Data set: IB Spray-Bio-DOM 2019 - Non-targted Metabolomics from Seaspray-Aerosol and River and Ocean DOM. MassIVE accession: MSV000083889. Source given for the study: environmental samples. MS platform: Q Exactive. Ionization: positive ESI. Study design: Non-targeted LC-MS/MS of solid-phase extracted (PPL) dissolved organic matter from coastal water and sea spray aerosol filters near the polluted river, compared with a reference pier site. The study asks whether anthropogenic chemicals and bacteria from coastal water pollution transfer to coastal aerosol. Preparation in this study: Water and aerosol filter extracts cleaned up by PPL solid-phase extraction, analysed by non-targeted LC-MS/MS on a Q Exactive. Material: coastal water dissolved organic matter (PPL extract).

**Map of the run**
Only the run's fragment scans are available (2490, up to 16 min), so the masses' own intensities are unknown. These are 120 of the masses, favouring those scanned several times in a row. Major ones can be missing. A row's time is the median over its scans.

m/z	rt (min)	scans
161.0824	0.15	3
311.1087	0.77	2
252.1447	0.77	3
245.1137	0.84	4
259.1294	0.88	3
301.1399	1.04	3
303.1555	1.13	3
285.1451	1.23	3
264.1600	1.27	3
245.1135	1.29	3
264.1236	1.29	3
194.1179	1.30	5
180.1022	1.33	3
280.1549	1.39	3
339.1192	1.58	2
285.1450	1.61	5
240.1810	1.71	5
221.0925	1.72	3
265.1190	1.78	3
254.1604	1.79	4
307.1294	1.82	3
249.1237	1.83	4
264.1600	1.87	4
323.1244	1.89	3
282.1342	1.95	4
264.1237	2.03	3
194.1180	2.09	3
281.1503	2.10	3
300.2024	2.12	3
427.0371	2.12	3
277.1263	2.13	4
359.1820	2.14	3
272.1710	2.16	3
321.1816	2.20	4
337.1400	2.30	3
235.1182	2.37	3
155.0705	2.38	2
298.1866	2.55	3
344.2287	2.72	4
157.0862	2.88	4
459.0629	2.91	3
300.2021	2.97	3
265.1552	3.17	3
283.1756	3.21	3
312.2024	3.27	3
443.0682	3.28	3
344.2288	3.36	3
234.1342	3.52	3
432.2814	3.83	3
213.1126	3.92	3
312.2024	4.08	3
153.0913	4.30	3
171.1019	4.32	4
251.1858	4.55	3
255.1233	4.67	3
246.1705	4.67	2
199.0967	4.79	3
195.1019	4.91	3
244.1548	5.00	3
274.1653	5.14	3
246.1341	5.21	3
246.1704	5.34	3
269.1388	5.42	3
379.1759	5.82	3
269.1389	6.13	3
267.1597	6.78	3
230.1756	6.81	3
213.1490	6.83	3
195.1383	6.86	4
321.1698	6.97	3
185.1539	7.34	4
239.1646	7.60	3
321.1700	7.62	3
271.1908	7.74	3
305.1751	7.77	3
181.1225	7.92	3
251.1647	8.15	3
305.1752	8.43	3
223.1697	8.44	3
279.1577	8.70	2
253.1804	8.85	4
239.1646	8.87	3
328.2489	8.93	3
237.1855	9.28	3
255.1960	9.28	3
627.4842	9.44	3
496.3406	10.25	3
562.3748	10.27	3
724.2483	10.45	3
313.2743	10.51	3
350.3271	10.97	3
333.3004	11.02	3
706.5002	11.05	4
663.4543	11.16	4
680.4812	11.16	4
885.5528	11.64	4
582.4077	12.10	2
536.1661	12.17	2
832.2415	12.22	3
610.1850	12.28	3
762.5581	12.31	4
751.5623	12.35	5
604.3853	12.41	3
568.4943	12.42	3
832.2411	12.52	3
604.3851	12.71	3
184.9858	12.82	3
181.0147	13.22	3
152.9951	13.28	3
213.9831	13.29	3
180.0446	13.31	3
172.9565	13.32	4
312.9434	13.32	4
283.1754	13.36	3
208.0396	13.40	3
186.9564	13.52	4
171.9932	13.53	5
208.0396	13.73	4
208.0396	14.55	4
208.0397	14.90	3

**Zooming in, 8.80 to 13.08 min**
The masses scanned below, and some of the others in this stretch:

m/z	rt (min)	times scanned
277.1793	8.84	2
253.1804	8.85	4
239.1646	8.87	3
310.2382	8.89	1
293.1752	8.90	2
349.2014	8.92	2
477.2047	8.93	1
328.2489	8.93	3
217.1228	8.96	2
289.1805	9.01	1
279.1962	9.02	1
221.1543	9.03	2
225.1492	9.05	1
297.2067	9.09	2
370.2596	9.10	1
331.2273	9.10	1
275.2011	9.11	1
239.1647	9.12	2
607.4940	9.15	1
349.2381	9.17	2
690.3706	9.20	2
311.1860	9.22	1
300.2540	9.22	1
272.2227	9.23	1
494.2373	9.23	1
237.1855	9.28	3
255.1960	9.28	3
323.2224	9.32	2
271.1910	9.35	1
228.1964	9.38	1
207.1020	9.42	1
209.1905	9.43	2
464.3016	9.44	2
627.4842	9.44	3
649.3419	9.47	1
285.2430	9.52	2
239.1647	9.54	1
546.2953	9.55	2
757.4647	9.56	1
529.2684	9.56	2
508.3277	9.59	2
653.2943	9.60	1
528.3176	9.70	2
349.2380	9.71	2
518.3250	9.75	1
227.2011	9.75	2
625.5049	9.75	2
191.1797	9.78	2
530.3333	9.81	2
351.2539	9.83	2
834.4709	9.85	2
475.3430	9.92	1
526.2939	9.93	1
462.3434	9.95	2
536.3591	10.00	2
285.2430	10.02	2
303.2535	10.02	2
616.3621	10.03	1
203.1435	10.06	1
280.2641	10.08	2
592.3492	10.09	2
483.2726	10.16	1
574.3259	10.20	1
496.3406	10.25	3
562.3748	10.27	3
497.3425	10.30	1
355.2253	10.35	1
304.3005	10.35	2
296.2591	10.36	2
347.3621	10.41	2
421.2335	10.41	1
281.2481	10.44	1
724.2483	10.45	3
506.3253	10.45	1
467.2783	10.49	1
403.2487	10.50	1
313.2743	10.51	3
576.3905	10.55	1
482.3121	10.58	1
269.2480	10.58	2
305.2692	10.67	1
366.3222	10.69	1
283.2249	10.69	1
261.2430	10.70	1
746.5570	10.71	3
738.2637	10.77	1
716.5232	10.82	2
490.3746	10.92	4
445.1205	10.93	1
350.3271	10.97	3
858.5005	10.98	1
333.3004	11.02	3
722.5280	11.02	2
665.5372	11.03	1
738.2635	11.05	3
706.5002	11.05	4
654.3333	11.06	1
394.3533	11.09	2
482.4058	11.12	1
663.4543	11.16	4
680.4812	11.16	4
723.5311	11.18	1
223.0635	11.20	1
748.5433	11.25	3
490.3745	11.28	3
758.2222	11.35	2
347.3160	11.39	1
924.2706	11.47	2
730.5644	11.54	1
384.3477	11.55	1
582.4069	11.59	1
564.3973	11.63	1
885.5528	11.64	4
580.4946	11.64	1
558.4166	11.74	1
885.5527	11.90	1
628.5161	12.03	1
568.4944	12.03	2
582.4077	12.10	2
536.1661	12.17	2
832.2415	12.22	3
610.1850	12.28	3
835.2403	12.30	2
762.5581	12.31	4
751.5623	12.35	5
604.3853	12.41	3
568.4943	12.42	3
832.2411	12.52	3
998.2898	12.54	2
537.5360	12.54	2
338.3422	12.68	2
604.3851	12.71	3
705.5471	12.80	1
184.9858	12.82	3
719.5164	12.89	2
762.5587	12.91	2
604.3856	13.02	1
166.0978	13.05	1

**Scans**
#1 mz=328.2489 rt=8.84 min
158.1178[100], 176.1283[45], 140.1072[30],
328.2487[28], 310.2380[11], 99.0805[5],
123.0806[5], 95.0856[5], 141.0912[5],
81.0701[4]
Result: [M+H]+ of C18H33NO4; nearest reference CC(C)CC1NC(=O)CCCCCCCC(C)OC(=O)CC1O, or a close isomer.
Peaks:
140.1072 C8H14NO+
158.1178 C8H16NO2+
176.1283 C8H18NO3+
310.2380 C18H32NO3+
328.2487 precursor

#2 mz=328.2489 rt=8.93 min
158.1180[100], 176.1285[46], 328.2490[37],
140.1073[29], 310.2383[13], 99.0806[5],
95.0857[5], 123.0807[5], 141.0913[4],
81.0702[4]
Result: C18H33NO4, [M+H]+: C1CCCCCCC(=O)NC(CC(C)C)C(O)CC(=O)OC1C or an isomer (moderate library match).
Peaks:
140.1073 C8H14NO+
158.1180 C8H16NO2+
176.1285 C8H18NO3+
310.2383 C18H32NO3+
328.2490 precursor

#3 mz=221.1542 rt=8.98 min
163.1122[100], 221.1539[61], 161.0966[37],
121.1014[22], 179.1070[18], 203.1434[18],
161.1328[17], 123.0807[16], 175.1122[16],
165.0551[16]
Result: Composition C14H21O2+; not identified further. Confidence 1.00.
Peaks:
161.0966 C11H13O+
161.1328 C12H17+
163.1122 C11H15O+
175.1122 C12H15O+
179.1070 C11H15O2+
203.1434 C14H19O+
221.1539 precursor

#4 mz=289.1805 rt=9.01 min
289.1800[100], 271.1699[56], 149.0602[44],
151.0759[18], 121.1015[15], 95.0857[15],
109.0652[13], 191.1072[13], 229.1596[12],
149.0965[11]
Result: Composition C18H25O3+; not identified further. Confidence 1.00.
Peaks:
95.0857 C7H11+
109.0652 C7H9O+
149.0602 C9H9O2+
149.0965 C10H13O+
151.0759 C9H11O2+
191.1072 C12H15O2+
229.1596 C16H21O+
271.1699 C18H23O2+
289.1800 precursor

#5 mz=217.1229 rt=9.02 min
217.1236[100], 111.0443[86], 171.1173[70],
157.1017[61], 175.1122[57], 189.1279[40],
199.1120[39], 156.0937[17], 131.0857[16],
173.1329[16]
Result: Composition C14H17O2+; not identified further. Confidence 1.00.
Peaks:
111.0443 C6H7O2+
131.0857 C10H11+
156.0937 C12H12+•
157.1017 C12H13+
171.1173 C13H15+
173.1329 C13H17+
175.1122 C12H15O+
189.1279 C13H17O+
199.1120 C14H15O+
217.1236 precursor

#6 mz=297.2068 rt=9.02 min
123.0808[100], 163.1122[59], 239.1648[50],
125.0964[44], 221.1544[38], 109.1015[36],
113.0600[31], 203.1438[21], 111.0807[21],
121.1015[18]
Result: Tentative composition C17H29O4+. Confidence 0.79.
Peaks:
109.1015 C8H13+
111.0807 C7H11O+
113.0600 C6H9O2+
125.0964 C8H13O+
163.1122 C11H15O+
203.1438 C14H19O+
221.1544 C14H21O2+
239.1648 C14H23O3+

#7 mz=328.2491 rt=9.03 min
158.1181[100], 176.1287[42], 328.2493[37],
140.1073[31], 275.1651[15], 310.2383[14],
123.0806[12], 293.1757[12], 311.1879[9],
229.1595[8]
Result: Likely CC(C)CC1NC(=O)CCCCCCCC(C)OC(=O)CC1O or a close isomer (C18H33NO4, [M+H]+). Confidence 0.75.
Peaks:
140.1073 C8H14NO+
158.1181 C8H16NO2+
176.1287 C8H18NO3+
229.1595 C16H21O+
310.2383 C18H32NO3+
328.2493 precursor

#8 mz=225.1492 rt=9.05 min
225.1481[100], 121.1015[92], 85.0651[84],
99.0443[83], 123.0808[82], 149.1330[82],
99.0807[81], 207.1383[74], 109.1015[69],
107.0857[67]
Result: Likely formula C13H20O3 ([M+H]+, ion C13H21O3+). Confidence 0.83.
Peaks:
85.0651 C5H9O+
99.0443 C5H7O2+
99.0807 C6H11O+
107.0857 C8H11+
109.1015 C8H13+
149.1330 C11H17+
207.1383 C13H19O2+
225.1481 precursor

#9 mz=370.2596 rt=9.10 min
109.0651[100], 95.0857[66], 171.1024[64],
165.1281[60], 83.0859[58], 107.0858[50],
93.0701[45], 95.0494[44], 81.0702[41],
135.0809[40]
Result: Composition C20H36NO5+; not identified further. Confidence 1.00.
Peaks:
81.0702 C6H9+
83.0859 C6H11+
93.0701 C7H9+
95.0494 C6H7O+
95.0857 C7H11+
107.0858 C8H11+
109.0651 C7H9O+
135.0809 C9H11O+
165.1281 C11H17O+
171.1024 C9H15O3+

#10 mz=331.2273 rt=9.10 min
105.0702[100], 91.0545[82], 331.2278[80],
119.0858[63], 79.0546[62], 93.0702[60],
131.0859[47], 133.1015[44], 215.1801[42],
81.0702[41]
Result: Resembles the [M+H]+ spectrum of *OCC1CO1 with * = one 20:4 acyl chain (m/z 361.2737); the precursor differs by -C2H6. 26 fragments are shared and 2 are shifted. That gives C21H30O3 ([M+H]+). The formula is firmer than the structure.
Peaks:
79.0546 C6H7+
81.0702 C6H9+
91.0545 C7H7+
93.0702 C7H9+
105.0702 C8H9+
119.0858 C9H11+
131.0859 C10H11+
133.1015 C10H13+
331.2278 precursor

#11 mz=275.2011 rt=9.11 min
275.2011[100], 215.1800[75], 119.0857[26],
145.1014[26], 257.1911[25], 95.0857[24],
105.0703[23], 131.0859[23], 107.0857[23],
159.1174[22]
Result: Composition C18H27O2+; not identified further. Confidence 1.00.
Peaks:
95.0857 C7H11+
105.0703 C8H9+
107.0857 C8H11+
119.0857 C9H11+
131.0859 C10H11+
145.1014 C11H13+
159.1174 C12H15+
215.1800 C16H23+
257.1911 C18H25O+
275.2011 precursor

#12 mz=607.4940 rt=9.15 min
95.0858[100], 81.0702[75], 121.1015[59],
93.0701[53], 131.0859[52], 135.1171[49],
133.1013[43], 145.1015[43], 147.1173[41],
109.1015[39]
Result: Ranked ion formulas (unconfirmed): C37H67O6+ 0.88. Top candidate: [M+H]+ of C37H66O6. Assuming C37H67O6+: assigned product ions: 147.1173 C11H15+, 145.1015 C11H13+, 135.1171 C10H15+, 133.1013 C10H13+, 131.0859 C10H11+, 109.1015 C8H13+, 95.0858 C7H11+, 93.0701 C7H9+, 81.0702 C6H9+.

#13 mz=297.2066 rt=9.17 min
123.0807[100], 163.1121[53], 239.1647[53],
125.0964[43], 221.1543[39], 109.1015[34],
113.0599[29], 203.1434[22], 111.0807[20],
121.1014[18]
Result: Tentative composition C17H29O4+. Confidence 0.79.
Peaks:
109.1015 C8H13+
111.0807 C7H11O+
113.0599 C6H9O2+
125.0964 C8H13O+
163.1121 C11H15O+
203.1434 C14H19O+
221.1543 C14H21O2+
239.1647 C14H23O3+

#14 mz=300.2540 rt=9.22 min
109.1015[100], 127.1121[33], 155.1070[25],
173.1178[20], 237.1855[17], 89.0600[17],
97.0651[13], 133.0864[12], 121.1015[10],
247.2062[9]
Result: Likely formula C17H30O3 ([M+NH4]+, ion C17H34NO3+). Confidence 0.97.
Peaks:
97.0651 C6H9O+
109.1015 C8H13+
127.1121 C8H15O+
155.1070 C9H15O2+
173.1178 C9H17O3+
237.1855 C15H25O2+
247.2062 C17H27O+

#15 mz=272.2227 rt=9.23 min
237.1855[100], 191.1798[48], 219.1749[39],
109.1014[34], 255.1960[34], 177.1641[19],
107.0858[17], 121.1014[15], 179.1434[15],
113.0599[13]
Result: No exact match. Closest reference: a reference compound, CC(=CC1CCC(C)C2CCC3(C)OC123)C(=O)O ([M+NH4]+ 268.1907), shifted by +4.0313 (+H4). 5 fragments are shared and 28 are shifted. That gives C15H26O3 ([M+NH4]+). Treat the relationship as a lead only.
Peaks:
107.0858 C8H11+
109.1014 C8H13+
177.1641 C13H21+
179.1434 C12H19O+
191.1798 C14H23+
219.1749 C15H23O+
237.1855 C15H25O2+

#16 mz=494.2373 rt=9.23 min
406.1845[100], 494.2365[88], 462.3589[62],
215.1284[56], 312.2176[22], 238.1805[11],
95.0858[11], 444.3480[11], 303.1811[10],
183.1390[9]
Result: Small ions: 95.0858 C7H11+.

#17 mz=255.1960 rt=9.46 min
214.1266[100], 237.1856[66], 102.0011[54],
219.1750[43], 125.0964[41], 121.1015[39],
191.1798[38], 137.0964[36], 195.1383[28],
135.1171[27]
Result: This mass peaks at the same time as that of scan 15, and the two masses fit one molecule, C15H26O3, as [M+NH4]+ there and [M+H]+ here. So this ion is probably C15H27O3+.
Peaks:
125.0964 C8H13O+
135.1171 C10H15+
137.0964 C9H13O+
191.1798 C14H23+
195.1383 C12H19O2+
219.1750 C15H23O+
237.1856 C15H25O2+

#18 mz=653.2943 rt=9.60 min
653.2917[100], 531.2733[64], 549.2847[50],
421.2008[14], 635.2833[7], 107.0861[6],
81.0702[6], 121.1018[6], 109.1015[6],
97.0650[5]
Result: Likely formula C34H46O11 ([M+Na]+, ion C34H46NaO11+). Confidence 0.90.
Peaks:
81.0702 C6H9+
97.0650 C6H9O+
107.0861 C8H11+
109.1015 C8H13+
531.2733 C31H40NaO6+
635.2833 C34H44NaO10+
653.2917 precursor

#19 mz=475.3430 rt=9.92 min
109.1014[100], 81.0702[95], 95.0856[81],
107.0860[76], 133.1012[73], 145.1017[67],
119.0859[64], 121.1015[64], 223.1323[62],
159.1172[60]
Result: Tentative composition C29H47O5+. Confidence 0.84.
Peaks:
81.0702 C6H9+
95.0856 C7H11+
107.0860 C8H11+
109.1014 C8H13+
119.0859 C9H11+
133.1012 C10H13+
145.1017 C11H13+
159.1172 C12H15+

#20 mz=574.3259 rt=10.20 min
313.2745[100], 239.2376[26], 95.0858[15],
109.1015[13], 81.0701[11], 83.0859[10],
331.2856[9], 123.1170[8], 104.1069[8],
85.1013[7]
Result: Tentatively the lipid SQMG 16:0 (C25H48O11S, [M+NH4]+). Confidence 0.58.
Peaks:
81.0701 C6H9+
83.0859 C6H11+
85.1013 C6H13+
95.0858 C7H11+
109.1015 C8H13+
123.1170 C9H15+
239.2376 C16H31O+
313.2745 C19H37O3+
331.2856 C19H39O4+

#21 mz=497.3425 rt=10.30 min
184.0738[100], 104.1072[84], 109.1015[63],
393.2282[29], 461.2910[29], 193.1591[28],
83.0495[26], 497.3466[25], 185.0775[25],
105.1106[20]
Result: Tentative composition C24H51NO7P+. The selected precursor is its M+1 isotope peak. Confidence 0.71.

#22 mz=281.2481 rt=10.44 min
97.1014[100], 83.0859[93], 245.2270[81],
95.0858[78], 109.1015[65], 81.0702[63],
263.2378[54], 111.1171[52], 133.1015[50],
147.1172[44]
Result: Composition C18H33O2+; not identified further. Confidence 1.00.
Peaks:
81.0702 C6H9+
83.0859 C6H11+
95.0858 C7H11+
97.1014 C7H13+
109.1015 C8H13+
111.1171 C8H15+
133.1015 C10H13+
147.1172 C11H15+
245.2270 C18H29+
263.2378 C18H31O+

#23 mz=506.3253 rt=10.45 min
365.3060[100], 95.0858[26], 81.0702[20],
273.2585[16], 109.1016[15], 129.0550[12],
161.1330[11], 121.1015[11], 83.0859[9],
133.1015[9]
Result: lysophosphatidylethanolamine; LPE 20:2; C25H48NO7P; [M+H]+.
Peaks:
81.0702 C6H9+
83.0859 C6H11+
95.0858 C7H11+
109.1016 C8H13+
129.0550 C6H9O3+
133.1015 C10H13+
161.1330 C12H17+
273.2585 C20H33+
365.3060 C23H41O3+

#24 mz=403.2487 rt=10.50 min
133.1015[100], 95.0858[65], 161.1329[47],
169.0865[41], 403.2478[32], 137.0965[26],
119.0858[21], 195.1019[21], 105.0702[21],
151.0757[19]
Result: Composition C24H35O5+; not identified further. Confidence 1.00.
Peaks:
95.0858 C7H11+
105.0702 C8H9+
119.0858 C9H11+
133.1015 C10H13+
137.0965 C9H13O+
151.0757 C9H11O2+
161.1329 C12H17+
169.0865 C9H13O3+
195.1019 C11H15O3+
403.2478 precursor

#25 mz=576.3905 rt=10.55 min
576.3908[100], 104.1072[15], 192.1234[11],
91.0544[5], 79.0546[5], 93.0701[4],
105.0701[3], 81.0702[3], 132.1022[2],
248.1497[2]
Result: Composition C33H54NO7+; not identified further. Confidence 0.99.
Peaks:
79.0546 C6H7+
81.0702 C6H9+
91.0544 C7H7+
93.0701 C7H9+
104.1072 C5H14NO+
105.0701 C8H9+
132.1022 C6H14NO2+
192.1234 C8H18NO4+
248.1497 C11H22NO5+
576.3908 precursor

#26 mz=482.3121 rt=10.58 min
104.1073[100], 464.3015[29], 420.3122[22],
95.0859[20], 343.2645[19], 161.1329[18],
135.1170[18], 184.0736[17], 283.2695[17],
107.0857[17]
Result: Tentative composition C26H44NO7+. Confidence 0.84.
Peaks:
95.0859 C7H11+
104.1073 C5H14NO+
107.0857 C8H11+
135.1170 C10H15+
161.1329 C12H17+
343.2645 C23H35O2+
420.3122 C25H42NO4+
464.3015 C26H42NO6+

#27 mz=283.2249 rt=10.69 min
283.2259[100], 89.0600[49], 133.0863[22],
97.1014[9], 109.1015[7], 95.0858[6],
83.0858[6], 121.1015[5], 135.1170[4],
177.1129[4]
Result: Likely formula C15H32O3 ([M+Na]+, ion C15H32NaO3+). This ion alone may not settle the call. Confidence 0.91.
Peaks:
83.0858 C6H11+
95.0858 C7H11+
97.1014 C7H13+
109.1015 C8H13+
135.1170 C10H15+
283.2259 precursor

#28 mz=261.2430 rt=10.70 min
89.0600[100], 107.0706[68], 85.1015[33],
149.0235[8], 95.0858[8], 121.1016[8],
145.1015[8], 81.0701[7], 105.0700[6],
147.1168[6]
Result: Appears at about the same time as scan 27, and the two masses fit one molecule, C15H32O3, as [M+Na]+ there and [M+H]+ here. [M+H]+ of C15H32O3; a weak lead is 2-(2-undecoxyethoxy)ethanol, CCCCCCCCCCCOCCOCCO or something close to it. Confidence 0.50.
Peaks:
81.0701 C6H9+
85.1015 C6H13+
95.0858 C7H11+
107.0706 C4H11O3+
Structure candidates for C15H32O3 [M+H]+, most likely first:
2-(2-undecoxyethoxy)ethanol, CCCCCCCCCCCOCCOCCO (0.24)
other (0.76)

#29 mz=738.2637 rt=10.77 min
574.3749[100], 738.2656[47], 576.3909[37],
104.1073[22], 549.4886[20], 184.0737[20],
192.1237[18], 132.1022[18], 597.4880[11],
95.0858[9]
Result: Small ions: 132.1022 C6H14NO2+, 104.1073 C5H14NO+, 95.0858 C7H11+. Commonly read as 104.1073 (choline), though other structures fit.

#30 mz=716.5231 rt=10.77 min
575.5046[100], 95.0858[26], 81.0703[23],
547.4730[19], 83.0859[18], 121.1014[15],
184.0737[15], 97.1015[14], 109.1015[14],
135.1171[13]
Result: Composition C39H75NO8P+; not identified further. Confidence 1.00. Likely class: Glycerophospholipids.
Peaks:
81.0703 C6H9+
83.0859 C6H11+
95.0858 C7H11+
97.1015 C7H13+
109.1015 C8H13+
135.1171 C10H15+
184.0737 C5H15NO4P+
547.4730 C35H63O4+
575.5046 C37H67O4+

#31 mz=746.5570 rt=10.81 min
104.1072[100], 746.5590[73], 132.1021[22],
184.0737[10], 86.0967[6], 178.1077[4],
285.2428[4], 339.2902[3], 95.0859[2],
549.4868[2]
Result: Likely formula C44H75NO8 ([M+H]+, ion C44H76NO8+). Confidence 0.89.
Peaks:
86.0967 C5H12N+
104.1072 C5H14NO+
132.1021 C6H14NO2+
178.1077 C7H16NO4+
746.5590 precursor

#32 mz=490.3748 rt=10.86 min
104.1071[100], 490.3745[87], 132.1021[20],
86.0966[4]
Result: Likely LDGCC 16:0, CCCCCCCCCCCCCCCC(=O)OCC(O)COC(OCC[N+](C)(C)C)C(=O)[O-] or a close isomer (C26H51NO7, [M+H]+). Confidence 0.84.
Peaks:
104.1071 C5H14NO+
132.1021 C6H14NO2+
490.3745 precursor

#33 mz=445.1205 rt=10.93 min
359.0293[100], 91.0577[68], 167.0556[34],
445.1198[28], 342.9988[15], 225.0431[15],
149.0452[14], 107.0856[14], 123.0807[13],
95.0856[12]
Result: Reads as siloxane background ion. Confidence 0.55.

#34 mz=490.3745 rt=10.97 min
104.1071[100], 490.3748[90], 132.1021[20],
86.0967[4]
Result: Likely LDGCC 16:0, CCCCCCCCCCCCCCCC(=O)OCC(O)COC(OCC[N+](C)(C)C)C(=O)[O-] or a close isomer (C26H51NO7, [M+H]+). Confidence 0.84.
Peaks:
104.1071 C5H14NO+
132.1021 C6H14NO2+
490.3748 precursor

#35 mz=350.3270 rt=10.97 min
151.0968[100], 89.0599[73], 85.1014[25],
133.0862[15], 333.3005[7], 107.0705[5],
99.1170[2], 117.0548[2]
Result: [M+NH4]+ of C19H40O4; a weak lead is 2-[2-(2-tridecoxyethoxy)ethoxy]ethanol, CCCCCCCCCCCCCOCCOCCOCCO or something close to it. Confidence 0.57.
Peaks:
85.1014 C6H13+
107.0705 C4H11O3+
151.0968 C6H15O4+
333.3005 C19H41O4+

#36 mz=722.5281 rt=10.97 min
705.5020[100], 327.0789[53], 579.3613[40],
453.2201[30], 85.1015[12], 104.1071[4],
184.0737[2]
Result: Tentative composition C45H73NO4P+. Confidence 0.51.
Peaks:
85.1015 C6H13+
327.0789 C18H16O4P+
453.2201 C27H34O4P+
579.3613 C36H52O4P+
705.5020 C45H70O4P+
Structure candidates for C45H69O4P [M+NH4]+, most likely first:
tris(4-nonylphenyl) phosphate, CCCCCCCCCc1ccc(OP(=O)(Oc2ccc(CCCCCCCCC)cc2)Oc2ccc(CCCCCCCCC)cc2)cc1 (0.20)
tris(2-nonylphenyl) phosphate, CCCCCCCCCc1ccccc1OP(=O)(Oc1ccccc1CCCCCCCCC)Oc1ccccc1CCCCCCCCC (0.05)
(3-nonylphenyl) bis(4-nonylphenyl) phosphate, CCCCCCCCCc1ccc(OP(=O)(Oc2ccc(CCCCCCCCC)cc2)Oc2cccc(CCCCCCCCC)c2)cc1 (0.03)
CC(C)CCCCCCc1ccc(OP(=O)(Oc2ccc(CCCCCCC(C)C)cc2)Oc2ccc(CCCCCCC(C)C)cc2)cc1 (in silico) (0.03)
other (0.69)

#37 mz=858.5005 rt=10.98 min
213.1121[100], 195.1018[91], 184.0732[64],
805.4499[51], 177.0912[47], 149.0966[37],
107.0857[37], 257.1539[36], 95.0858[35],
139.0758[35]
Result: Small ions: 149.0966 C10H13O+, 139.0758 C8H11O2+, 107.0857 C8H11+, 95.0858 C7H11+.

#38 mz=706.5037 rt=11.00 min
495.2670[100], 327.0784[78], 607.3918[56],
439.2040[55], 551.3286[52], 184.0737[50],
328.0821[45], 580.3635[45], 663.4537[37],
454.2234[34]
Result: No annotation.

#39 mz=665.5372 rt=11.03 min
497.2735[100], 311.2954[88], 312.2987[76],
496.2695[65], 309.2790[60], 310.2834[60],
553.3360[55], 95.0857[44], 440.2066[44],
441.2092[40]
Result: Small ions: 95.0857 C7H11+.

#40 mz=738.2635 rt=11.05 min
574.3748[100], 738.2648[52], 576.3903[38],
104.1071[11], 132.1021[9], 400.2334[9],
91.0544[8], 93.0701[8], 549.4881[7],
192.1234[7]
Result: Small ions: 132.1021 C6H14NO2+, 104.1071 C5H14NO+, 93.0701 C7H9+, 91.0544 C7H7+.

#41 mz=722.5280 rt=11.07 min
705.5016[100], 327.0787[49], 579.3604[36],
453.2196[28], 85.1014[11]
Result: Tentative composition C45H73NO4P+. Confidence 0.51.
Peaks:
85.1014 C6H13+
327.0787 C18H16O4P+
453.2196 C27H34O4P+
579.3604 C36H52O4P+
705.5016 C45H70O4P+
Structure candidates for C45H69O4P [M+NH4]+, most likely first:
tris(4-nonylphenyl) phosphate, CCCCCCCCCc1ccc(OP(=O)(Oc2ccc(CCCCCCCCC)cc2)Oc2ccc(CCCCCCCCC)cc2)cc1 (0.20)
tris(2-nonylphenyl) phosphate, CCCCCCCCCc1ccccc1OP(=O)(Oc1ccccc1CCCCCCCCC)Oc1ccccc1CCCCCCCCC (0.05)
(3-nonylphenyl) bis(4-nonylphenyl) phosphate, CCCCCCCCCc1ccc(OP(=O)(Oc2ccc(CCCCCCCCC)cc2)Oc2cccc(CCCCCCCCC)c2)cc1 (0.03)
CC(C)CCCCCCc1ccc(OP(=O)(Oc2ccc(CCCCCCC(C)C)cc2)Oc2ccc(CCCCCCC(C)C)cc2)cc1 (in silico) (0.03)
other (0.69)

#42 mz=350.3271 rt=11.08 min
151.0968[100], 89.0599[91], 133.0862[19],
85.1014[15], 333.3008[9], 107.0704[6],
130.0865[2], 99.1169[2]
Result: [M+NH4]+ of C19H40O4; a weak lead is 2-[2-(2-tridecoxyethoxy)ethoxy]ethanol, CCCCCCCCCCCCCOCCOCCOCCO or something close to it. Confidence 0.56.
Peaks:
85.1014 C6H13+
107.0704 C4H11O3+
151.0968 C6H15O4+
333.3008 C19H41O4+

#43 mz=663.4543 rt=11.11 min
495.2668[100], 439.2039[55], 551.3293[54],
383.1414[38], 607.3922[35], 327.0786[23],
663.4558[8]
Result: [M+H]+, C42H63O4P, c1cc(C(C)(C)C)cc(C(C)(C)C)c1OP(=O)(Oc1ccc(C(C)(C)C)cc1C(C)(C)C)Oc1ccc(C(C)(C)C)cc1C(C)(C)C, Tris(2,4-di-tert-butylphenyl)phosphate [level 2].
Peaks:
383.1414 C22H24O4P+
439.2039 C26H32O4P+
495.2668 C30H40O4P+
551.3293 C34H48O4P+
607.3922 C38H56O4P+
663.4558 precursor

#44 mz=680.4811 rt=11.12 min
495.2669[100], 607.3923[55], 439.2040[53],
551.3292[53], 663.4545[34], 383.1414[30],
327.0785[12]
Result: Elutes with scan 43, and together they fit one molecule, C42H63O4P, as [M+H]+ there and [M+NH4]+ here. [M+NH4]+ of C42H63O4P, probably Tris(2,4-di-tert-butylphenyl)phosphate, CC(C)(C)c1ccc(OP(=O)(Oc2ccc(C(C)(C)C)cc2C(C)(C)C)Oc2ccc(C(C)(C)C)cc2C(C)(C)C)c(C(C)(C)C)c1. Confidence 0.84.
Peaks:
327.0785 C18H16O4P+
383.1414 C22H24O4P+
439.2040 C26H32O4P+
495.2669 C30H40O4P+
551.3292 C34H48O4P+
607.3923 C38H56O4P+
663.4545 C42H64O4P+
Structure candidates for C42H63O4P [M+NH4]+, most likely first:
Tris(2,4-di-tert-butylphenyl)phosphate, CC(C)(C)c1ccc(OP(=O)(Oc2ccc(C(C)(C)C)cc2C(C)(C)C)Oc2ccc(C(C)(C)C)cc2C(C)(C)C)c(C(C)(C)C)c1 (0.84)
other (0.16)

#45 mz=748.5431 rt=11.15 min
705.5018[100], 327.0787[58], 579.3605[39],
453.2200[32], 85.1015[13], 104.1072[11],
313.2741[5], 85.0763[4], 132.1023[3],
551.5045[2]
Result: Small ions: 104.1072 C5H14NO+, 85.1015 C6H13+.

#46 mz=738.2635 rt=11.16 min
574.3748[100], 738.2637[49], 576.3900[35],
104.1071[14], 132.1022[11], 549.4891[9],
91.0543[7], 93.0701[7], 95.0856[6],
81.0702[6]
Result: Small ions: 132.1022 C6H14NO2+, 104.1071 C5H14NO+, 95.0856 C7H11+, 93.0701 C7H9+, 91.0543 C7H7+, 81.0702 C6H9+.

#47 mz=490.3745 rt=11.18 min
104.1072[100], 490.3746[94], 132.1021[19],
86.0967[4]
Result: Likely LDGCC 16:0, CCCCCCCCCCCCCCCC(=O)OCC(O)COC(OCC[N+](C)(C)C)C(=O)[O-] or a close isomer (C26H51NO7, [M+H]+). Confidence 0.84.
Peaks:
86.0967 C5H12N+
104.1072 C5H14NO+
132.1021 C6H14NO2+
490.3746 precursor

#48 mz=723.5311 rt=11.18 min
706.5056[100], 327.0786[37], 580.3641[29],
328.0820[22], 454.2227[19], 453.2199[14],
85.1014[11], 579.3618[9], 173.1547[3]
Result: Neutral losses: NH3 to 706.5056. Small ions: 85.1014 C6H13+.

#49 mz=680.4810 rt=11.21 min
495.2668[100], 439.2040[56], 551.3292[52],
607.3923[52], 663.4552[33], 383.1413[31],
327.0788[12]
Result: Comes out with scan 43, and together they fit one molecule, C42H63O4P, as [M+H]+ there and [M+NH4]+ here. [M+NH4]+ of C42H63O4P, probably Tris(2,4-di-tert-butylphenyl)phosphate, CC(C)(C)c1ccc(OP(=O)(Oc2ccc(C(C)(C)C)cc2C(C)(C)C)Oc2ccc(C(C)(C)C)cc2C(C)(C)C)c(C(C)(C)C)c1. Confidence 0.84.
Peaks:
327.0788 C18H16O4P+
383.1413 C22H24O4P+
439.2040 C26H32O4P+
495.2668 C30H40O4P+
551.3292 C34H48O4P+
607.3923 C38H56O4P+
663.4552 C42H64O4P+
Structure candidates for C42H63O4P [M+NH4]+, most likely first:
Tris(2,4-di-tert-butylphenyl)phosphate, CC(C)(C)c1ccc(OP(=O)(Oc2ccc(C(C)(C)C)cc2C(C)(C)C)Oc2ccc(C(C)(C)C)cc2C(C)(C)C)c(C(C)(C)C)c1 (0.84)
other (0.16)

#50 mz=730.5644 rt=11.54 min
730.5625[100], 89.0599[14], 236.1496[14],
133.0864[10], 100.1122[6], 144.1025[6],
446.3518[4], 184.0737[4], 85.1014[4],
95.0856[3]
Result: [M+H]+ of DGTS 34:5, C44H75NO7 (rule-based lipid annotation). Only the total of carbons and double bonds is known.
Peaks:
85.1014 C6H13+
95.0856 C7H11+
100.1122 C6H14N+
144.1025 C7H14NO2+
236.1496 C10H22NO5+
730.5625 precursor

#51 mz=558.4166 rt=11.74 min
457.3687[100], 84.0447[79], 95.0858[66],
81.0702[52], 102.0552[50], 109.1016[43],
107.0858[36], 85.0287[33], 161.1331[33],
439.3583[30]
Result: Composition C34H56NO5+; not identified further. Confidence 0.96.
Peaks:
81.0702 C6H9+
84.0447 C4H6NO+
85.0287 C4H5O2+
95.0858 C7H11+
102.0552 C4H8NO2+
107.0858 C8H11+
109.1016 C8H13+
161.1331 C12H17+
439.3583 C30H47O2+
457.3687 C30H49O3+

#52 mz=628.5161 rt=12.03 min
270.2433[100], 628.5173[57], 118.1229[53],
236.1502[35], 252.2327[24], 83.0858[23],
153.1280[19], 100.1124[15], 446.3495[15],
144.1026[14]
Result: [M+H]+ of DGTS 26:0, C36H69NO7 (rule-based lipid annotation).
Peaks:
83.0858 C6H11+
100.1124 C6H14N+
118.1229 C6H16NO+
144.1026 C7H14NO2+
153.1280 C10H17O+
236.1502 C10H22NO5+
252.2327 C16H30NO+
270.2433 C16H32NO2+
446.3495 C24H48NO6+
628.5173 precursor

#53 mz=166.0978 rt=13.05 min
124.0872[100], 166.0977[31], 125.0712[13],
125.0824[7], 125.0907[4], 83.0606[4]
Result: Likely formula C8H11N3O ([M+H]+, ion C8H12N3O+). Confidence 0.89.
Peaks:
124.0872 C6H10N3+
125.0712 C6H9N2O+
166.0977 precursor
Structure candidates for C8H11N3O [M+H]+, most likely first:
N-(2,5-dimethylpyrimidin-4-yl)acetamide, CC(=O)Nc1nc(C)ncc1C (in silico) (0.09)
CC(=O)Nc1cnc(C)nc1C (in silico) (0.04)
CC(=O)Nc1nc(C)cnc1C (in silico) (0.04)
other (0.83)

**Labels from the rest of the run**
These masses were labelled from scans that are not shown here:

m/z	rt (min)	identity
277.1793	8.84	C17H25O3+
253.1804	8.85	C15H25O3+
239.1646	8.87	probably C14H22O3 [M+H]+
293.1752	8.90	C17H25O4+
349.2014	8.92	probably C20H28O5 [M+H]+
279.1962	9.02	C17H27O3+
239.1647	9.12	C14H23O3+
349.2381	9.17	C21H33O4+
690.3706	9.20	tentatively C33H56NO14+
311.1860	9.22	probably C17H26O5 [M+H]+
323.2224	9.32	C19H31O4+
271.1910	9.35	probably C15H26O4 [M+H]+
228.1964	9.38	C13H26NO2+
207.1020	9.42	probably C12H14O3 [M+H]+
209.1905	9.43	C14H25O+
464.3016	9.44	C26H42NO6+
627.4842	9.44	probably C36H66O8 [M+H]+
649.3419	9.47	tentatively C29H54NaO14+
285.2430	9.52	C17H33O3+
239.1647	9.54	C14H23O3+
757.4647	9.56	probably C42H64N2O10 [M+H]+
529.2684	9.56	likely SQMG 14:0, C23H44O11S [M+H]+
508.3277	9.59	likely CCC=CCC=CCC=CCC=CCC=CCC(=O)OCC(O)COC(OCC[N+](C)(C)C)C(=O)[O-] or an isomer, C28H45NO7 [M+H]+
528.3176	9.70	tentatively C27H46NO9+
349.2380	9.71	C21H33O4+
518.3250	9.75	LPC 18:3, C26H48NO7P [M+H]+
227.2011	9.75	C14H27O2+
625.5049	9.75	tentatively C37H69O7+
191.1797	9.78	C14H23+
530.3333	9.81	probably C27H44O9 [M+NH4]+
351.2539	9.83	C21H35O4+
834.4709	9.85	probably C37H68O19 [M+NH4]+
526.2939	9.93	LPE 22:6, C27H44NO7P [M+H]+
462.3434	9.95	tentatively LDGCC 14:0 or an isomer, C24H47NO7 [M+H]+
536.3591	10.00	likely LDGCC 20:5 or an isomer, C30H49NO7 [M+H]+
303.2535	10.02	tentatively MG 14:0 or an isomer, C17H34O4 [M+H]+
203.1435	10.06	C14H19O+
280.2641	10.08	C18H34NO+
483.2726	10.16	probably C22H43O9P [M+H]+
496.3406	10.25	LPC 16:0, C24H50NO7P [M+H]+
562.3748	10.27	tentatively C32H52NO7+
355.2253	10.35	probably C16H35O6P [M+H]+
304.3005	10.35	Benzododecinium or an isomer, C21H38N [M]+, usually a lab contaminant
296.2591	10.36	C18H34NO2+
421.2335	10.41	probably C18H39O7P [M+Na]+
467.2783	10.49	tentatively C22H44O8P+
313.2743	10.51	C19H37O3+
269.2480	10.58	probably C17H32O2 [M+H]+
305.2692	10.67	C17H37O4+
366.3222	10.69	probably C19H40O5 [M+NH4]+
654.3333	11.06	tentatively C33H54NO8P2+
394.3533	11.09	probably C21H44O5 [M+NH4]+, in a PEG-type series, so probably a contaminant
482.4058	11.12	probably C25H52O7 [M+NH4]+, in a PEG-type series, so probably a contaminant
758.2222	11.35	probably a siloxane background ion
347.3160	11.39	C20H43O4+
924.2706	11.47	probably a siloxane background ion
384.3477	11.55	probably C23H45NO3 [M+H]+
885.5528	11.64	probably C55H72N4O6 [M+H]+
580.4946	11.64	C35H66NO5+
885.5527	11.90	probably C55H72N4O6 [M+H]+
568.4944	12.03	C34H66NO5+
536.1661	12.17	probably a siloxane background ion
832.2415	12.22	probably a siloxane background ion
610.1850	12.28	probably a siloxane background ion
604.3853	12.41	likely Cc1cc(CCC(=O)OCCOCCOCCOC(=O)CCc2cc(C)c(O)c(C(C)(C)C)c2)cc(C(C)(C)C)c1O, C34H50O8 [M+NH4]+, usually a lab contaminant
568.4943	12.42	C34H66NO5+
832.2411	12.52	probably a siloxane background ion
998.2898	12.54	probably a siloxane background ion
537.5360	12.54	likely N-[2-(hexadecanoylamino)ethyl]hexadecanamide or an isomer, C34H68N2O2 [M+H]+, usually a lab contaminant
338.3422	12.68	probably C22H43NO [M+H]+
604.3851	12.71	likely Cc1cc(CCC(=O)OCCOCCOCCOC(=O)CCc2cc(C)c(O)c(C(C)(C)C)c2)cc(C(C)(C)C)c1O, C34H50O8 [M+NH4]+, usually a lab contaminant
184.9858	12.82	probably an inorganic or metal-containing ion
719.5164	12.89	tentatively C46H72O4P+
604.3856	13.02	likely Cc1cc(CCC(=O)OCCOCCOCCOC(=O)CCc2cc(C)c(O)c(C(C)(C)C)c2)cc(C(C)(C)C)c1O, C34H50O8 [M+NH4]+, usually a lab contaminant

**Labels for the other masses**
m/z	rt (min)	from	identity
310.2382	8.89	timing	probably [M+H-H2O]+ of the molecule that gives 328.2489 (likely CC(C)CC1NC(=O)CCCCCCCC(C)OC(=O)CC1O or an isomer)
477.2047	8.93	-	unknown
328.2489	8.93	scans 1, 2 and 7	likely CC(C)CC1NC(=O)CCCCCCCC(C)OC(=O)CC1O or an isomer, C18H33NO4 [M+H]+
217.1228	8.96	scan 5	C14H17O2+
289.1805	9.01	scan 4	C18H25O3+
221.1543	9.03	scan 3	C14H21O2+
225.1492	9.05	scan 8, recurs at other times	probably C13H20O3 [M+H]+ (perhaps background, or a peak's tail)
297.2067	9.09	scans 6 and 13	tentatively C17H29O4+
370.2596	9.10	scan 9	C20H36NO5+
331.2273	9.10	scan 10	probably C21H30O3 [M+H]+
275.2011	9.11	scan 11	C18H27O2+
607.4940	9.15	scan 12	unknown
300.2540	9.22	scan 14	probably C17H30O3 [M+NH4]+
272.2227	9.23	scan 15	probably C15H26O3 [M+NH4]+
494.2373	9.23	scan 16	unknown
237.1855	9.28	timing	probably [M+H-H2O]+ of the molecule that gives 272.2227 (C15H26O3)
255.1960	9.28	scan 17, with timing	probably [M+H]+ of the molecule that gives 272.2227 (C15H26O3)
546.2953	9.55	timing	probably [M+NH4]+ of the molecule that gives 529.2684 (likely SQMG 14:0)
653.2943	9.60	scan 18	probably C34H46O11 [M+Na]+
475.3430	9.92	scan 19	tentatively C29H47O5+
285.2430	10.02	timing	probably [M+H-H2O]+ of the molecule that gives 303.2535 (tentatively MG 14:0 or an isomer)
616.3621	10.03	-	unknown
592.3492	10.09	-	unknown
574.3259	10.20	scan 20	tentatively SQMG 16:0, C25H48O11S [M+NH4]+
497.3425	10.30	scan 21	perhaps an isotope peak of C24H51NO7P+
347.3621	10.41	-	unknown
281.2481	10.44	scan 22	C18H33O2+
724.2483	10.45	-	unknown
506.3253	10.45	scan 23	LPE 20:2, C25H48NO7P [M+H]+
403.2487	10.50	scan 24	C24H35O5+
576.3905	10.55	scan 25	C33H54NO7+
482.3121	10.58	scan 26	tentatively C26H44NO7+
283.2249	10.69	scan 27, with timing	probably [M+Na]+ of the molecule that gives 261.2430 (tentatively 2-(2-undecoxyethoxy)ethanol or an isomer), usually a lab contaminant
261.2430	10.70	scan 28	tentatively 2-(2-undecoxyethoxy)ethanol or an isomer, C15H32O3 [M+H]+, usually a lab contaminant
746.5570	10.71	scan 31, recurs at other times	probably C44H75NO8 [M+H]+ (perhaps background, or a peak's tail)
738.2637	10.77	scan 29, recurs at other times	unknown (perhaps background, or a peak's tail)
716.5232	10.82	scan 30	C39H75NO8P+
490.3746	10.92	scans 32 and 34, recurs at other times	likely LDGCC 16:0 or an isomer, C26H51NO7 [M+H]+ (perhaps background, or a peak's tail)
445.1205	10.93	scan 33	probably a siloxane background ion
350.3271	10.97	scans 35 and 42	tentatively 2-[2-(2-tridecoxyethoxy)ethoxy]ethanol or an isomer, C19H40O4 [M+NH4]+, usually a lab contaminant
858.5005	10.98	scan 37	unknown
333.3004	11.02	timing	probably [M+H]+ of the molecule that gives 350.3271 (tentatively 2-[2-(2-tridecoxyethoxy)ethoxy]ethanol or an isomer), usually a lab contaminant
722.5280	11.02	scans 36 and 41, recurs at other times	tentatively C45H73NO4P+ (perhaps background, or a peak's tail)
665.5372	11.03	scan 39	unknown
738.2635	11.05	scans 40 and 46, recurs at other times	unknown (perhaps background, or a peak's tail)
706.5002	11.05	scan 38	unknown
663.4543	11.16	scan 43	putatively Tris(2,4-di-tert-butylphenyl)phosphate, C42H63O4P [M+H]+, usually a lab contaminant
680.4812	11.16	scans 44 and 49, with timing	probably [M+NH4]+ of the molecule that gives 663.4543 (putatively Tris(2,4-di-tert-butylphenyl)phosphate), usually a lab contaminant
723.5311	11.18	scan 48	unknown
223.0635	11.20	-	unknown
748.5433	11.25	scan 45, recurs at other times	unknown (perhaps background, or a peak's tail)
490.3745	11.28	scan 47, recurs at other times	likely LDGCC 16:0 or an isomer, C26H51NO7 [M+H]+ (perhaps background, or a peak's tail)
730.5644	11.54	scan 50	DGTS 34:5, C44H75NO7 [M+H]+
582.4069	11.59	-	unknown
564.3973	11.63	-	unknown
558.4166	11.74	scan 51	C34H56NO5+
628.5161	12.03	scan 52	DGTS 26:0, C36H69NO7 [M+H]+
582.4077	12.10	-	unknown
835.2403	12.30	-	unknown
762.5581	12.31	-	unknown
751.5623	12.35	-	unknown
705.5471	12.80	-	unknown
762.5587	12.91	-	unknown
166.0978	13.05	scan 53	probably C8H11N3O [M+H]+

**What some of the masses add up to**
- At 8.93 min, 2 masses probably come from one molecule, likely CC(C)CC1NC(=O)CCCCCCCC(C)OC(=O)CC1O or an isomer (C18H33NO4): 328.2489 [M+H]+ and 310.2382 [M+H-H2O]+.
- At 9.23 min, 3 masses probably come from one molecule, C15H26O3: 272.2227 [M+NH4]+, 255.1960 [M+H]+ and 237.1855 [M+H-H2O]+.
- At 9.56 min, 2 masses probably come from one molecule, likely SQMG 14:0 (C23H44O11S): 529.2684 [M+H]+ and 546.2953 [M+NH4]+.
- At 10.02 min, 2 masses probably come from one molecule, tentatively MG 14:0 or an isomer (C17H34O4): 303.2535 [M+H]+ and 285.2430 [M+H-H2O]+.
- At 10.70 min, 2 masses probably come from one molecule, tentatively 2-(2-undecoxyethoxy)ethanol or an isomer (C15H32O3), usually a lab contaminant: 261.2430 [M+H]+ and 283.2249 [M+Na]+.
- At 10.97 min, 2 masses probably come from one molecule, tentatively 2-[2-(2-tridecoxyethoxy)ethoxy]ethanol or an isomer (C19H40O4), usually a lab contaminant: 350.3271 [M+NH4]+ and 333.3004 [M+H]+.
- At 11.16 min, 2 masses probably come from one molecule, putatively Tris(2,4-di-tert-butylphenyl)phosphate (C42H63O4P), usually a lab contaminant: 663.4543 [M+H]+ and 680.4812 [M+NH4]+.